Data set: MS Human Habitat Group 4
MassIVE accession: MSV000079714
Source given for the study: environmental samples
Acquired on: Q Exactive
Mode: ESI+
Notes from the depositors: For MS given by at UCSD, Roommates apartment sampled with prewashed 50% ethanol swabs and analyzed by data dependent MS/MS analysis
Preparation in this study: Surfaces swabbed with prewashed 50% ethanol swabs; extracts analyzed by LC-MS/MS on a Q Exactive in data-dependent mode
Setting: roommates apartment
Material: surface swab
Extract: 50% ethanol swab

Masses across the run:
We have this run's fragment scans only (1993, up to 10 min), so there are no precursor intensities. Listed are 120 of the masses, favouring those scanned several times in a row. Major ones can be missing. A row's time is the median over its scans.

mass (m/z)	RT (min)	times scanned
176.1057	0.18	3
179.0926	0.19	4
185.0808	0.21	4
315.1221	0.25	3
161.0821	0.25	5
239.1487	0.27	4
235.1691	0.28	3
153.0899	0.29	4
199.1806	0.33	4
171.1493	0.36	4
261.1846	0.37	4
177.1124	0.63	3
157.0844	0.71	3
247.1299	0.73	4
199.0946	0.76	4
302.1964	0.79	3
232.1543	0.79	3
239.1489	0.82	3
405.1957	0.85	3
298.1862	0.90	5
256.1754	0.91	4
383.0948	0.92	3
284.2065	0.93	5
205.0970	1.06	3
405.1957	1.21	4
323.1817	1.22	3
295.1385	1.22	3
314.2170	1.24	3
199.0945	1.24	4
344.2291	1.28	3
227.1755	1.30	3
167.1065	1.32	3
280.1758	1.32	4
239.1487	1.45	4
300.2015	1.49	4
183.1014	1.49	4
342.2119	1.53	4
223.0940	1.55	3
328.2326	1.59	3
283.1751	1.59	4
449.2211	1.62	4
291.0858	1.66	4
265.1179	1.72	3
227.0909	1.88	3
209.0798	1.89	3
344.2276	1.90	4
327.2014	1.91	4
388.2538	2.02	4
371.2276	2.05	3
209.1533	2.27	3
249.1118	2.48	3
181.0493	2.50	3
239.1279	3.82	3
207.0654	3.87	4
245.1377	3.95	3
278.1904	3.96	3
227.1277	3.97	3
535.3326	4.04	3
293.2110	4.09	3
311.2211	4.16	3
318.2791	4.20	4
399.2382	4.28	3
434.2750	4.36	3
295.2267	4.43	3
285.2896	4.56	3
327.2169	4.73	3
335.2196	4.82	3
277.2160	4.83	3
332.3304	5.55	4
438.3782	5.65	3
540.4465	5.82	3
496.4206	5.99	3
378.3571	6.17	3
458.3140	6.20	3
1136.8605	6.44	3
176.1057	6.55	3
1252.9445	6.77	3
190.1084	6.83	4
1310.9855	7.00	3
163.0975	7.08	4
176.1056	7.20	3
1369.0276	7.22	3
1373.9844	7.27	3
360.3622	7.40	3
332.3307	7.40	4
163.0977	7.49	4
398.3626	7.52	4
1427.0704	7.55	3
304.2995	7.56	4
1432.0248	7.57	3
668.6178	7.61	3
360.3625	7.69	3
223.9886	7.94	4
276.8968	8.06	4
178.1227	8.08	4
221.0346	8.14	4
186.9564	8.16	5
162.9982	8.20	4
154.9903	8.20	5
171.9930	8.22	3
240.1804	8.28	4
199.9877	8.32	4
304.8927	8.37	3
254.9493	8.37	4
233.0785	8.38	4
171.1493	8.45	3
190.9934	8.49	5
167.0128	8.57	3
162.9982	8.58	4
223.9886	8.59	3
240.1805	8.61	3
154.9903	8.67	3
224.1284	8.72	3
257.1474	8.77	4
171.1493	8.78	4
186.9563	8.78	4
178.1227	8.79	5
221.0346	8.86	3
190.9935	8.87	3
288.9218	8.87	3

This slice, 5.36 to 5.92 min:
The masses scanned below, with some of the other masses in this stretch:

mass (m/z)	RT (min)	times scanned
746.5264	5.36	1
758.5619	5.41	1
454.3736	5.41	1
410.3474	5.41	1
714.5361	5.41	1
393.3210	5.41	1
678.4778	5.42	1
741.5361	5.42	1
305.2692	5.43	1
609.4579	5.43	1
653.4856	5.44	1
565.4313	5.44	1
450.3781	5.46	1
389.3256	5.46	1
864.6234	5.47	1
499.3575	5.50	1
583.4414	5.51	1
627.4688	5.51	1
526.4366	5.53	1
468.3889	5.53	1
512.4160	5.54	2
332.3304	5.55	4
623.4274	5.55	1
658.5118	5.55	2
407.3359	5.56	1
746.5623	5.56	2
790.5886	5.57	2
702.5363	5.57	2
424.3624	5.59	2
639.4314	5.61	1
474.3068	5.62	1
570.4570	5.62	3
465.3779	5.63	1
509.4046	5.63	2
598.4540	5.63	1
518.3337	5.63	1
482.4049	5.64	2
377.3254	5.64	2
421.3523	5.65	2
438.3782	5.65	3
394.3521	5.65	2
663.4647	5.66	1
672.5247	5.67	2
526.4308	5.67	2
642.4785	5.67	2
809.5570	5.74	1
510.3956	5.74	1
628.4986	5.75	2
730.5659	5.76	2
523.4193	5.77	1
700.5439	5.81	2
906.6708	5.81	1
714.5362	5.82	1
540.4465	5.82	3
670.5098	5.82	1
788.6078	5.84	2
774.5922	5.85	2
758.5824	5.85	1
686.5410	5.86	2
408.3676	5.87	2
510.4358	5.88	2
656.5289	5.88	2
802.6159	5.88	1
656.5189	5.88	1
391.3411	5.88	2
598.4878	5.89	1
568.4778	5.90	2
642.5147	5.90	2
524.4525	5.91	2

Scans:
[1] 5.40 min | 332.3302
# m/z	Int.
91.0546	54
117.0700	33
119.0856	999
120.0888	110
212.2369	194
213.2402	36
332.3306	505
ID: [M]+ of C23H42N; probably dodecyl-[(4-ethylphenyl)methyl]-dimethylazanium, CCCCCCCCCCCC[N+](C)(C)Cc1ccc(CC)cc1 or a near isomer. Confidence 0.72.
Fragment ions: 91.0546 C7H7+ | 119.0856 C9H11+ | 212.2369 C14H30N+ | 332.3306 C23H42N+ precursor

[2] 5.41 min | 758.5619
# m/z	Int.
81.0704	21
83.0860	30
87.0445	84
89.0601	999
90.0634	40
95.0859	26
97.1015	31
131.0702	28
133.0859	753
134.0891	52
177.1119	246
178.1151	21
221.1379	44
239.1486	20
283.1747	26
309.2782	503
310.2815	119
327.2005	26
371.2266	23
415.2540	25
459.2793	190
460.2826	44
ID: Best ion formula, uncertain: C38H80NO13+. Confidence 0.55.
Fragment ions: 87.0445 C4H7O2+ | 89.0601 C4H9O2+ | 221.1379 C10H21O5+ | 309.2782 C20H37O2+ | 459.2793 C20H43O11+

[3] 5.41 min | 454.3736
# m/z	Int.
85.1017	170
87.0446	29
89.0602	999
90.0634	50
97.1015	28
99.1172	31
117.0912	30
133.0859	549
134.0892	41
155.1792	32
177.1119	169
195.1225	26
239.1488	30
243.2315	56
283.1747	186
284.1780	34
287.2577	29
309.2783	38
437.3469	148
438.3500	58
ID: [M+NH4]+ of C23H48O7; a weak lead is CCCCCCCCCCCOCCOCCOCCOCCOCCOCCO or something close to it. Confidence 0.66.
Fragment ions: 85.1017 C6H13+ | 89.0602 C4H9O2+ | 243.2315 C15H31O2+ | 283.1747 C12H27O7+ | 437.3469 C23H49O7+ (loss of NH3)

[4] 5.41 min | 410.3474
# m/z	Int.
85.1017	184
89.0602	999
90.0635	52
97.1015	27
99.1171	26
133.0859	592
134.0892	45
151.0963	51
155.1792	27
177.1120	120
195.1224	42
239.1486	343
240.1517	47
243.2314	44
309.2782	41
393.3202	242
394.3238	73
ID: [M+NH4]+ of C21H44O6; a weak lead is 2-[2-[2-[2-(2-undecoxyethoxy)ethoxy]ethoxy]ethoxy]ethanol, CCCCCCCCCCCOCCOCCOCCOCCOCCO or something close to it. Confidence 0.66.
Fragment ions: 85.1017 C6H13+ | 151.0963 C6H15O4+ | 195.1224 C8H19O5+ | 239.1486 C10H23O6+ | 309.2782 C20H37O2+ | 393.3202 C21H45O6+ (loss of NH3)

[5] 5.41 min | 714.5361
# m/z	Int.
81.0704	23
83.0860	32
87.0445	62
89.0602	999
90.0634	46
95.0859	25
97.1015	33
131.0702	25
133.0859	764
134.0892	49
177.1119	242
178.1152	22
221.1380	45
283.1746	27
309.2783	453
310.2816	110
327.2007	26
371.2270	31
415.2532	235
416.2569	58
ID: Best ion formula, uncertain: C36H76NO12+. This ion alone may not settle the call. Confidence 0.88.
Fragment ions: 87.0445 C4H7O2+ | 89.0602 C4H9O2+ | 221.1380 C10H21O5+ | 309.2783 C20H37O2+ | 415.2532 C18H39O10+

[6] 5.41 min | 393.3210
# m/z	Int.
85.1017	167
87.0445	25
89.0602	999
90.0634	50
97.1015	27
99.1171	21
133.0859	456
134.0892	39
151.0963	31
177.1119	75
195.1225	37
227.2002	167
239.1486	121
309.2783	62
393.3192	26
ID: Elutes with scan 4, and the two masses fit one molecule, C21H44O6, as [M+NH4]+ there and [M+H]+ here. [M+H]+ of C21H44O6; a weak lead is 2-[2-[2-[2-(2-undecoxyethoxy)ethoxy]ethoxy]ethoxy]ethanol, CCCCCCCCCCCOCCOCCOCCOCCOCCO or something close to it. Confidence 0.51.
Fragment ions: 85.1017 C6H13+ | 239.1486 C10H23O6+ | 309.2783 C20H37O2+ | 393.3192 C21H45O6+ precursor

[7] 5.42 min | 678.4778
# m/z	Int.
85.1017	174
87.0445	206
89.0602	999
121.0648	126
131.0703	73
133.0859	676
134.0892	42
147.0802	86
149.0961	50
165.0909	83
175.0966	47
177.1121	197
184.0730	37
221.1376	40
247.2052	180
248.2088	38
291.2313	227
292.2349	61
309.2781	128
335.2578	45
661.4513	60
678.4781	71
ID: [M+NH4]+ of C35H64O11; a weak lead is CCCCCCCCCc1ccc(OCCOCCOCCOCCOCCOCCOCCOCCOCCOCCO)cc1 or something close to it. Confidence 0.52.
Fragment ions: 85.1017 C6H13+ | 87.0445 C4H7O2+ | 89.0602 C4H9O2+ | 121.0648 C8H9O+ | 131.0703 C6H11O3+ | 147.0802 C10H11O+ | 149.0961 C10H13O+ | 165.0909 C10H13O2+ | 175.0966 C8H15O4+ | 221.1376 C10H21O5+ | 247.2052 C17H27O+ | 291.2313 C19H31O2+ | 309.2781 C20H37O2+ | 335.2578 C21H35O3+ | 661.4513 C35H65O11+ (loss of NH3) | 678.4781 C35H68NO11+ precursor
Possible structures for C35H64O11 [M+NH4]+ (probability): CCCCCCCCCc1ccc(OCCOCCOCCOCCOCCOCCOCCOCCOCCOCCO)cc1 18% | CCCCCCC(C)(C)c1ccc(OCCOCCOCCOCCOCCOCCOCCOCCOCCOCCO)cc1 14% | CC(C)CC(C)CC(C)c1ccc(OCCOCCOCCOCCOCCOCCOCCOCCOCCOCCO)cc1 6% | other 62%

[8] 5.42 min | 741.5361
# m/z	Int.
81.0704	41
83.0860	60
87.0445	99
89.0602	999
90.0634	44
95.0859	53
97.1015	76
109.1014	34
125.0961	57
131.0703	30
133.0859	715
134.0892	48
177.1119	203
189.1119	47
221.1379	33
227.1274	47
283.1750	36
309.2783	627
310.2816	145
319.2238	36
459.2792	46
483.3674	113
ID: Best ion formula, uncertain: C38H77O13+. This ion alone may not settle the call. Confidence 0.57.
Fragment ions: 81.0704 C6H9+ | 83.0860 C6H11+ | 87.0445 C4H7O2+ | 89.0602 C4H9O2+ | 95.0859 C7H11+ | 97.1015 C7H13+ | 125.0961 C8H13O+ | 189.1119 C9H17O4+ | 227.1274 C12H19O4+ | 309.2783 C20H37O2+ | 459.2792 C20H43O11+

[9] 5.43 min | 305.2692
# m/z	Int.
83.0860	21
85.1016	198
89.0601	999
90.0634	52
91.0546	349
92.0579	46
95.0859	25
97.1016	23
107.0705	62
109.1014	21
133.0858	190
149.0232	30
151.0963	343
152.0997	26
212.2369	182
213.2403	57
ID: [M+H]+ of C17H36O4; probably 2-[2-(2-undecoxyethoxy)ethoxy]ethanol, CCCCCCCCCCCOCCOCCOCCO or a near isomer. Confidence 0.73.
Fragment ions: 85.1016 C6H13+ | 91.0546 C7H7+ | 107.0705 C4H11O3+ | 151.0963 C6H15O4+

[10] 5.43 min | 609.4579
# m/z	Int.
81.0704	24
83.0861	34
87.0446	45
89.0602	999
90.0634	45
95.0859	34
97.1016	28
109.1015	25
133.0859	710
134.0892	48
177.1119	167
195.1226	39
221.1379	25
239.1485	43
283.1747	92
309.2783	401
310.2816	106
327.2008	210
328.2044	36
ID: Best ion formula, uncertain: C32H65O10+. This ion alone may not settle the call. Confidence 0.85.
Fragment ions: 87.0446 C4H7O2+ | 89.0602 C4H9O2+ | 239.1485 C10H23O6+ | 283.1747 C12H27O7+ | 309.2783 C20H37O2+ | 327.2008 C14H31O8+

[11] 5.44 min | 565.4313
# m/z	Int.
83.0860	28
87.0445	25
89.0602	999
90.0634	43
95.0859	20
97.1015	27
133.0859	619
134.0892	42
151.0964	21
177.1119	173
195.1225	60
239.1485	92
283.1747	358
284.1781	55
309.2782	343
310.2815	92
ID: Ion C30H61O9+, likely [M+H]+ of C30H60O9; structure open. Confidence 0.73.
Fragment ions: 89.0602 C4H9O2+ | 195.1225 C8H19O5+ | 239.1485 C10H23O6+ | 283.1747 C12H27O7+ | 309.2782 C20H37O2+
Possible structures for C30H60O9 [M+H]+ (probability): CCCCCCC(O)CCCCCCCCCCC(=O)OCCOCCOCCOCCOCCOCCO (in silico) 16% | other 84%

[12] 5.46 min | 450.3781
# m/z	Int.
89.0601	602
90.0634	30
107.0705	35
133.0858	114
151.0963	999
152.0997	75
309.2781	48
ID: Ion C24H52NO6+, likely [M+NH4]+ of C24H48O6; structure open. Confidence 0.80.
Fragment ions: 151.0963 C6H15O4+
Possible structures for C24H48O6 [M+NH4]+ (probability): CCCCCCC(O)CCCCCCCCCCC(=O)OCCOCCOCCO (in silico) 14% | other 86%

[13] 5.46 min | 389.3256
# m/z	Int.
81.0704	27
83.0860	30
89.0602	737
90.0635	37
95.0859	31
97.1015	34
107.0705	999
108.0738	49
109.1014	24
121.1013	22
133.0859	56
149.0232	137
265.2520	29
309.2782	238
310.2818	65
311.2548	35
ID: [M+H]+ of C22H44O5; a weak lead is 2-(2-hydroxyethoxy)ethyl 12-hydroxyoctadecanoate, CCCCCCC(O)CCCCCCCCCCC(=O)OCCOCCO or something close to it. Confidence 0.50.
Fragment ions: 107.0705 C4H11O3+ | 309.2782 C20H37O2+
Possible structures for C22H44O5 [M+H]+ (probability): 2-(2-hydroxyethoxy)ethyl 12-hydroxyoctadecanoate, CCCCCCC(O)CCCCCCCCCCC(=O)OCCOCCO 30% | CCCCCCCCC(O)CCCCCCCCC(=O)OCCOCCO (in silico) 3% | other 67%

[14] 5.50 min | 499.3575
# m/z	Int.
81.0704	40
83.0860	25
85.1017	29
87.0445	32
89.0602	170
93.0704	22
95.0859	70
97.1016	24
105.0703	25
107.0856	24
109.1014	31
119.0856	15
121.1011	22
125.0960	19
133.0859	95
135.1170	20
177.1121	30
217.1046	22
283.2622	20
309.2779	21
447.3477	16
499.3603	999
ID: Best ion formula, uncertain: C26H52NaO7+. This ion alone may not settle the call. Confidence 0.64.
Fragment ions: 81.0704 C6H9+ | 83.0860 C6H11+ | 85.1017 C6H13+ | 87.0445 C4H7O2+ | 93.0704 C7H9+ | 95.0859 C7H11+ | 97.1016 C7H13+ | 105.0703 C8H9+ | 107.0856 C8H11+ | 109.1014 C8H13+ | 119.0856 C9H11+ | 121.1011 C9H13+ | 125.0960 C8H13O+ | 135.1170 C10H15+ | 217.1046 C8H18NaO5+ | 283.2622 C18H35O2+ | 499.3603 C26H52NaO7+ precursor

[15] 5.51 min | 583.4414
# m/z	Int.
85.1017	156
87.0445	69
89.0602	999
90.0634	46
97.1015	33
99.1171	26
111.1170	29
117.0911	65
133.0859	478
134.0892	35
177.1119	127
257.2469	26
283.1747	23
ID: [M+H]+ of C30H62O10; probably Polidocanol, CCCCCCCCCCCCOCCOCCOCCOCCOCCOCCOCCOCCOCCO or a near isomer. Confidence 0.83. Class: Organooxygen compounds.
Fragment ions: 85.1017 C6H13+ | 87.0445 C4H7O2+ | 89.0602 C4H9O2+ | 117.0911 C6H13O2+

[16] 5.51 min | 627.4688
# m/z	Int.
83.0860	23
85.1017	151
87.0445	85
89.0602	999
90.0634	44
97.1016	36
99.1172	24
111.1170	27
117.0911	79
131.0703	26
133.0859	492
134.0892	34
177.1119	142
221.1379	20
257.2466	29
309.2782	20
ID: [M+H]+ of C32H66O11; a weak lead is CCCCCCCCCCCCOCCOCCOCCOCCOCCOCCOCCOCCOCCOCCO or something close to it. Confidence 0.56. Class: Organooxygen compounds.
Fragment ions: 85.1017 C6H13+ | 87.0445 C4H7O2+ | 89.0602 C4H9O2+ | 117.0911 C6H13O2+

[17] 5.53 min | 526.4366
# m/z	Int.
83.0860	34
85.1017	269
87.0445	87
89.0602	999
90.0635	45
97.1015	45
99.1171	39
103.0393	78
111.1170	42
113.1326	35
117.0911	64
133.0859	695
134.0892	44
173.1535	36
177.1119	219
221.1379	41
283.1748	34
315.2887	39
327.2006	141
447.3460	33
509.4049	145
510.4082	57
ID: By mass alone: 117.0911 C6H13O2+, 103.0393 C4H7O3+, 89.0602 C4H9O2+, 87.0445 C4H7O2+, 85.1017 C6H13+. Commonly read as 89.0602 (polyethylene glycol unit), though other structures fit.

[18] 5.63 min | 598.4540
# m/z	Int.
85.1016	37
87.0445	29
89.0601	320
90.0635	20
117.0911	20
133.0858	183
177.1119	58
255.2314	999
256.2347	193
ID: [M+NH4]+ of C30H60O10; probably CCCCCCCCCCCCCC(=O)OCCOCCOCCOCCOCCOCCOCCOCCO or a near isomer. Confidence 0.73.
Fragment ions: 89.0601 C4H9O2+ | 255.2314 C16H31O2+

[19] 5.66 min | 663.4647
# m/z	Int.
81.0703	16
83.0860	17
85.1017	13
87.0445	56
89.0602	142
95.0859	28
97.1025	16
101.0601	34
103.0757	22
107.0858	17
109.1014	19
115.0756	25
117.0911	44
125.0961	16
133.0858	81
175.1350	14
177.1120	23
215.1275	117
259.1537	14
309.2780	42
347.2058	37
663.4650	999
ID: [M+Na]+ of C33H68O11; a weak lead is C13-Alcohol-10-ethoxylate, CCCCCCCCCCCCCOCCOCCOCCOCCOCCOCCOCCOCCOCCOCCO or something close to it. This ion alone may not settle the call. Confidence 0.51.
Fragment ions: 81.0703 C6H9+ | 83.0860 C6H11+ | 85.1017 C6H13+ | 87.0445 C4H7O2+ | 89.0602 C4H9O2+ | 95.0859 C7H11+ | 101.0601 C5H9O2+ | 103.0757 C5H11O2+ | 107.0858 C8H11+ | 109.1014 C8H13+ | 115.0756 C6H11O2+ | 117.0911 C6H13O2+ | 125.0961 C8H13O+ | 215.1275 C11H19O4+ | 259.1537 C13H23O5+ | 663.4650 C33H68NaO11+ precursor

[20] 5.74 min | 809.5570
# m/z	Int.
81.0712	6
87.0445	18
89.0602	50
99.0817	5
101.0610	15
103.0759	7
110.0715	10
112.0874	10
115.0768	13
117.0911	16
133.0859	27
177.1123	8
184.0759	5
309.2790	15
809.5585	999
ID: Ion C40H82NaO14+, likely [M+Na]+ of C40H82O14; structure open. Confidence 0.86. Class: Organooxygen compounds. This ion alone may not settle the call.
Fragment ions: 87.0445 C4H7O2+ | 89.0602 C4H9O2+ | 103.0759 C5H11O2+ | 117.0911 C6H13O2+ | 309.2790 C20H37O2+ | 809.5585 C40H82NaO14+ precursor

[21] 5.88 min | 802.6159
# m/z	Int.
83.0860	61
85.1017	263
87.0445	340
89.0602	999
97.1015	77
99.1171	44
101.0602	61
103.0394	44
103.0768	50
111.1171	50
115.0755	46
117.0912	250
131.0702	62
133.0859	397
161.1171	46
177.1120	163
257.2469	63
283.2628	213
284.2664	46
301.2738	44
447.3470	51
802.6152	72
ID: Best ion formula, uncertain: C41H86NO13+. What was isolated is the M+2 isotope of that ion. Confidence 0.70.

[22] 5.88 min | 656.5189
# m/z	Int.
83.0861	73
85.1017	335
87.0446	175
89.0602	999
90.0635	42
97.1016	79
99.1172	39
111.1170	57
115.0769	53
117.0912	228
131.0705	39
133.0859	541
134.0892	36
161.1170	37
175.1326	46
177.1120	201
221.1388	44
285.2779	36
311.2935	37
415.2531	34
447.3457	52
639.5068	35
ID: By mass alone: 117.0912 C6H13O2+, 111.1170 C8H15+, 97.1016 C7H13+, 89.0602 C4H9O2+, 87.0446 C4H7O2+, 85.1017 C6H13+, 83.0861 C6H11+. Commonly read as 89.0602 (polyethylene glycol unit), though other structures fit.

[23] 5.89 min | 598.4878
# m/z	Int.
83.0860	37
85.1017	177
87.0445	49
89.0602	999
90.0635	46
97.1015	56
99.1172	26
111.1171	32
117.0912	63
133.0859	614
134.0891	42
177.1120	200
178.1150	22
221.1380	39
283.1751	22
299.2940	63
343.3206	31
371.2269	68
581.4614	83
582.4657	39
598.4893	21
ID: [M+NH4]+ of C31H64O9; a weak lead is CCCCCCCCCCCCCCCOCCOCCOCCOCCOCCOCCOCCOCCO or something close to it. Confidence 0.68.
Fragment ions: 85.1017 C6H13+ | 87.0445 C4H7O2+ | 97.1015 C7H13+ | 117.0912 C6H13O2+ | 299.2940 C19H39O2+ | 371.2269 C16H35O9+ | 581.4614 C31H65O9+ (loss of NH3) | 598.4893 C31H68NO9+ precursor

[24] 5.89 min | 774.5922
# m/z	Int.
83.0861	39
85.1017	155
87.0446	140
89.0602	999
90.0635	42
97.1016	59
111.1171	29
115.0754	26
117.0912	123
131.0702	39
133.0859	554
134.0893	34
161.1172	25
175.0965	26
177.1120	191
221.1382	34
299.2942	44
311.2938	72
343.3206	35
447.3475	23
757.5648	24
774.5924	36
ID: Ion C39H84NO13+, likely [M+NH4]+ of C39H80O13; structure open. Confidence 0.99.
Fragment ions: 85.1017 C6H13+ | 87.0446 C4H7O2+ | 89.0602 C4H9O2+ | 97.1016 C7H13+ | 117.0912 C6H13O2+ | 299.2942 C19H39O2+ | 311.2938 C20H39O2+ | 774.5924 C39H84NO13+ precursor
Possible structures for C39H80O13 [M+NH4]+ (probability): CCCCCCCCCCCCCCCOCCOCCOCCOCCOCCOCCOCCOCCOCCOCCOCCOCCO 49% | other 51%

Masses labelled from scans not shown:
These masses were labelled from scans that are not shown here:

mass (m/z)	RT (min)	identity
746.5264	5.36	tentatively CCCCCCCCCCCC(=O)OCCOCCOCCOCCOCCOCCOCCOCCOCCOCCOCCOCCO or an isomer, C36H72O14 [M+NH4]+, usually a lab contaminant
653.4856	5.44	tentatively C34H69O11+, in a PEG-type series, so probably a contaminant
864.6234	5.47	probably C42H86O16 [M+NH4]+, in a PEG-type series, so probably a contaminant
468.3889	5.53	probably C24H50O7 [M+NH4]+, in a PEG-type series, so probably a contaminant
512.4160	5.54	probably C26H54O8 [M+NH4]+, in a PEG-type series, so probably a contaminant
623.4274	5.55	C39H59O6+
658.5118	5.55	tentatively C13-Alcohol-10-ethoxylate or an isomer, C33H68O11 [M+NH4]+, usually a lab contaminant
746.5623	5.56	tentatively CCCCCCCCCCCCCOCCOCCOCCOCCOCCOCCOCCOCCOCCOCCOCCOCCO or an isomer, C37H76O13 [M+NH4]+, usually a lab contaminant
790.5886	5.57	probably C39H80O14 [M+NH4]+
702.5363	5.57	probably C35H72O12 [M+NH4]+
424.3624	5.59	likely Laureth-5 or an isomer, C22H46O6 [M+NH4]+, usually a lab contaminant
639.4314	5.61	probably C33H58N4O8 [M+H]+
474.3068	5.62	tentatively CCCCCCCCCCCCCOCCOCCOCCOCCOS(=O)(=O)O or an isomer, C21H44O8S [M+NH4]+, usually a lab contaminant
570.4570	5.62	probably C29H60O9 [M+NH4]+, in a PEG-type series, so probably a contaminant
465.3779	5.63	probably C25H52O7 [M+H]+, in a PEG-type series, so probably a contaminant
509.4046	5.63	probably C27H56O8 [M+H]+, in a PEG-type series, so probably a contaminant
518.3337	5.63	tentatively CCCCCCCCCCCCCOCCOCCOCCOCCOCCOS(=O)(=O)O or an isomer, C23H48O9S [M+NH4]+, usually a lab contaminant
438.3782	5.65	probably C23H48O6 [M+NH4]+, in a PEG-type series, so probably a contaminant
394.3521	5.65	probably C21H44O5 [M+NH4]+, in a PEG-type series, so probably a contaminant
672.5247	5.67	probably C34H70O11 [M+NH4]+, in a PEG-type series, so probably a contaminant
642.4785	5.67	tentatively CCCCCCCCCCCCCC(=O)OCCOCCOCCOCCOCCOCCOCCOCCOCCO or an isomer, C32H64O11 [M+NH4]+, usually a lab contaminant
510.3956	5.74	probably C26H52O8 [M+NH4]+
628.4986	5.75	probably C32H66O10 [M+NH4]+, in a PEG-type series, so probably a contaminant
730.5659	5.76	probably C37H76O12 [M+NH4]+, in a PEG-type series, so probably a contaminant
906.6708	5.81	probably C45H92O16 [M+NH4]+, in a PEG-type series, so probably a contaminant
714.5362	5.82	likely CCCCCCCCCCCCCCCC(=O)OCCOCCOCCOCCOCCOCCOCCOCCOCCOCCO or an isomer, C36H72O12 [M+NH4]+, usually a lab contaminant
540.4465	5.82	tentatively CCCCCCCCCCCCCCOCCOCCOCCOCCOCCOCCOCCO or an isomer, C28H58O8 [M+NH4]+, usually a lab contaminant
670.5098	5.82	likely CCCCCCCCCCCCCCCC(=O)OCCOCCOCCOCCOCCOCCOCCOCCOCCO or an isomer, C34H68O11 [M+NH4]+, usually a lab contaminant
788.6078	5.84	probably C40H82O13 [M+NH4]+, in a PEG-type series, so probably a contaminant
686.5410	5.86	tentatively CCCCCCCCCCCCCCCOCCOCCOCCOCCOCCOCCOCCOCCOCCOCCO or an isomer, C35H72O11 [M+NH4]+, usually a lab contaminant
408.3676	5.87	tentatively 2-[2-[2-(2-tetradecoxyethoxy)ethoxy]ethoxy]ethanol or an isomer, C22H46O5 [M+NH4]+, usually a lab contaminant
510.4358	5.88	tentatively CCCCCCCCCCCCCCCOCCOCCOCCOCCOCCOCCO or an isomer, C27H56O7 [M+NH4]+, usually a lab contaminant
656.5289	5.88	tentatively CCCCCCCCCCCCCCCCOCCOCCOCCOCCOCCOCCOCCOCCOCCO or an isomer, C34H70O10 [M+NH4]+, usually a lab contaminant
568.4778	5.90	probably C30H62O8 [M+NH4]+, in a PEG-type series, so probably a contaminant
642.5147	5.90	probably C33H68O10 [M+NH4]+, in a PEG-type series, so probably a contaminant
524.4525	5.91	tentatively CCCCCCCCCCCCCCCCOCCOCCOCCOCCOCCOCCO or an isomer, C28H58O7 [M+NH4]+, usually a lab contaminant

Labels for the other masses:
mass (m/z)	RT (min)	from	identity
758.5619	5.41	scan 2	tentatively C38H80NO13+, in a PEG-type series, so probably a contaminant
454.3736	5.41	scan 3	tentatively CCCCCCCCCCCOCCOCCOCCOCCOCCOCCO or an isomer, C23H48O7 [M+NH4]+, usually a lab contaminant
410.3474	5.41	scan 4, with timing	probably [M+NH4]+ of the molecule that gives 393.3210 (C21H44O6), usually a lab contaminant
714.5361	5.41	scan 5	tentatively C36H76NO12+, in a PEG-type series, so probably a contaminant
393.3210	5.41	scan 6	tentatively 2-[2-[2-[2-(2-undecoxyethoxy)ethoxy]ethoxy]ethoxy]ethanol or an isomer, C21H44O6 [M+H]+, usually a lab contaminant
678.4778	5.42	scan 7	tentatively CCCCCCCCCc1ccc(OCCOCCOCCOCCOCCOCCOCCOCCOCCOCCO)cc1 or an isomer, C35H64O11 [M+NH4]+, usually a lab contaminant
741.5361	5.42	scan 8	tentatively C38H77O13+
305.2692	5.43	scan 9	likely 2-[2-(2-undecoxyethoxy)ethoxy]ethanol or an isomer, C17H36O4 [M+H]+, usually a lab contaminant
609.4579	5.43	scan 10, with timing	probably [M+H-H2O]+ of the molecule that gives 627.4688 (tentatively CCCCCCCCCCCCOCCOCCOCCOCCOCCOCCOCCOCCOCCOCCO or an isomer), usually a lab contaminant
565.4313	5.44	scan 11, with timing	probably [M+H-H2O]+ of the molecule that gives 583.4414 (likely Polidocanol or an isomer), usually a lab contaminant
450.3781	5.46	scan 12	probably C24H48O6 [M+NH4]+, in a PEG-type series, so probably a contaminant
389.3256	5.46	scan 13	tentatively 2-(2-hydroxyethoxy)ethyl 12-hydroxyoctadecanoate or an isomer, C22H44O5 [M+H]+, usually a lab contaminant
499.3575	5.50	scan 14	tentatively C26H52NaO7+
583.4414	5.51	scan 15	likely Polidocanol or an isomer, C30H62O10 [M+H]+, usually a lab contaminant
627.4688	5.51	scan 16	tentatively CCCCCCCCCCCCOCCOCCOCCOCCOCCOCCOCCOCCOCCOCCO or an isomer, C32H66O11 [M+H]+, usually a lab contaminant
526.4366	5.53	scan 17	unknown
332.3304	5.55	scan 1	likely dodecyl-[(4-ethylphenyl)methyl]-dimethylazanium or an isomer, C23H42N [M]+, usually a lab contaminant
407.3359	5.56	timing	probably [M+H]+ of the molecule that gives 424.3624 (likely Laureth-5 or an isomer), usually a lab contaminant
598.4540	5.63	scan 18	likely CCCCCCCCCCCCCC(=O)OCCOCCOCCOCCOCCOCCOCCOCCO or an isomer, C30H60O10 [M+NH4]+, usually a lab contaminant
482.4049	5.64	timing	probably [M+NH4]+ of the molecule that gives 465.3779 (C25H52O7), in a PEG-type series, so probably a contaminant
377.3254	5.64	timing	probably [M+H]+ of the molecule that gives 394.3521 (C21H44O5), in a PEG-type series, so probably a contaminant
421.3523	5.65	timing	probably [M+H]+ of the molecule that gives 438.3782 (C23H48O6), in a PEG-type series, so probably a contaminant
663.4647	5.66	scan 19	tentatively C13-Alcohol-10-ethoxylate or an isomer, C33H68O11 [M+Na]+, usually a lab contaminant
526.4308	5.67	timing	probably [M+NH4]+ of the molecule that gives 509.4046 (C27H56O8), in a PEG-type series, so probably a contaminant
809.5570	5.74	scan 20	probably C40H82O14 [M+Na]+
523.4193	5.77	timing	probably [M+H]+ of the molecule that gives 540.4465 (tentatively CCCCCCCCCCCCCCOCCOCCOCCOCCOCCOCCOCCO or an isomer), usually a lab contaminant
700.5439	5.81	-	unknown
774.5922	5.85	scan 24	probably C39H80O13 [M+NH4]+, in a PEG-type series, so probably a contaminant
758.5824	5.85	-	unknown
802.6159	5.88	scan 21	perhaps an isotope peak of C41H86NO13+
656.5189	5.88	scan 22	unknown
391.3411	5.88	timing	probably [M+H]+ of the molecule that gives 408.3676 (C22H46O5), usually a lab contaminant
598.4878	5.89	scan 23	tentatively CCCCCCCCCCCCCCCOCCOCCOCCOCCOCCOCCOCCOCCO or an isomer, C31H64O9 [M+NH4]+, usually a lab contaminant

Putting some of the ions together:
- At 5.41 min, 2 masses probably come from one molecule, tentatively 2-[2-[2-[2-(2-undecoxyethoxy)ethoxy]ethoxy]ethoxy]ethanol or an isomer (C21H44O6), usually a lab contaminant: 393.3210 [M+H]+ and 410.3474 [M+NH4]+.
- At 5.51 min, 2 masses probably come from one molecule, likely Polidocanol or an isomer (C30H62O10), usually a lab contaminant: 583.4414 [M+H]+ and 565.4313 [M+H-H2O]+.
- At 5.51 min, 2 masses probably come from one molecule, tentatively CCCCCCCCCCCCOCCOCCOCCOCCOCCOCCOCCOCCOCCOCCO or an isomer (C32H66O11), usually a lab contaminant: 627.4688 [M+H]+ and 609.4579 [M+H-H2O]+.
- At 5.59 min, 2 masses probably come from one molecule, likely Laureth-5 or an isomer (C22H46O6), usually a lab contaminant: 424.3624 [M+NH4]+ and 407.3359 [M+H]+.
- At 5.63 min, 2 masses probably come from one molecule, C25H52O7, in a PEG-type series, so probably a contaminant: 465.3779 [M+H]+ and 482.4049 [M+NH4]+.
- At 5.63 min, 2 masses probably come from one molecule, C27H56O8, in a PEG-type series, so probably a contaminant: 509.4046 [M+H]+ and 526.4308 [M+NH4]+.
- At 5.65 min, 2 masses probably come from one molecule, C23H48O6, in a PEG-type series, so probably a contaminant: 438.3782 [M+NH4]+ and 421.3523 [M+H]+.
- At 5.65 min, 2 masses probably come from one molecule, C21H44O5, in a PEG-type series, so probably a contaminant: 394.3521 [M+NH4]+ and 377.3254 [M+H]+.
- At 5.82 min, 2 masses probably come from one molecule, tentatively CCCCCCCCCCCCCCOCCOCCOCCOCCOCCOCCOCCO or an isomer (C28H58O8), usually a lab contaminant: 540.4465 [M+NH4]+ and 523.4193 [M+H]+.
- At 5.87 min, 2 masses probably come from one molecule, tentatively 2-[2-[2-(2-tetradecoxyethoxy)ethoxy]ethoxy]ethanol or an isomer (C22H46O5), usually a lab contaminant: 408.3676 [M+NH4]+ and 391.3411 [M+H]+.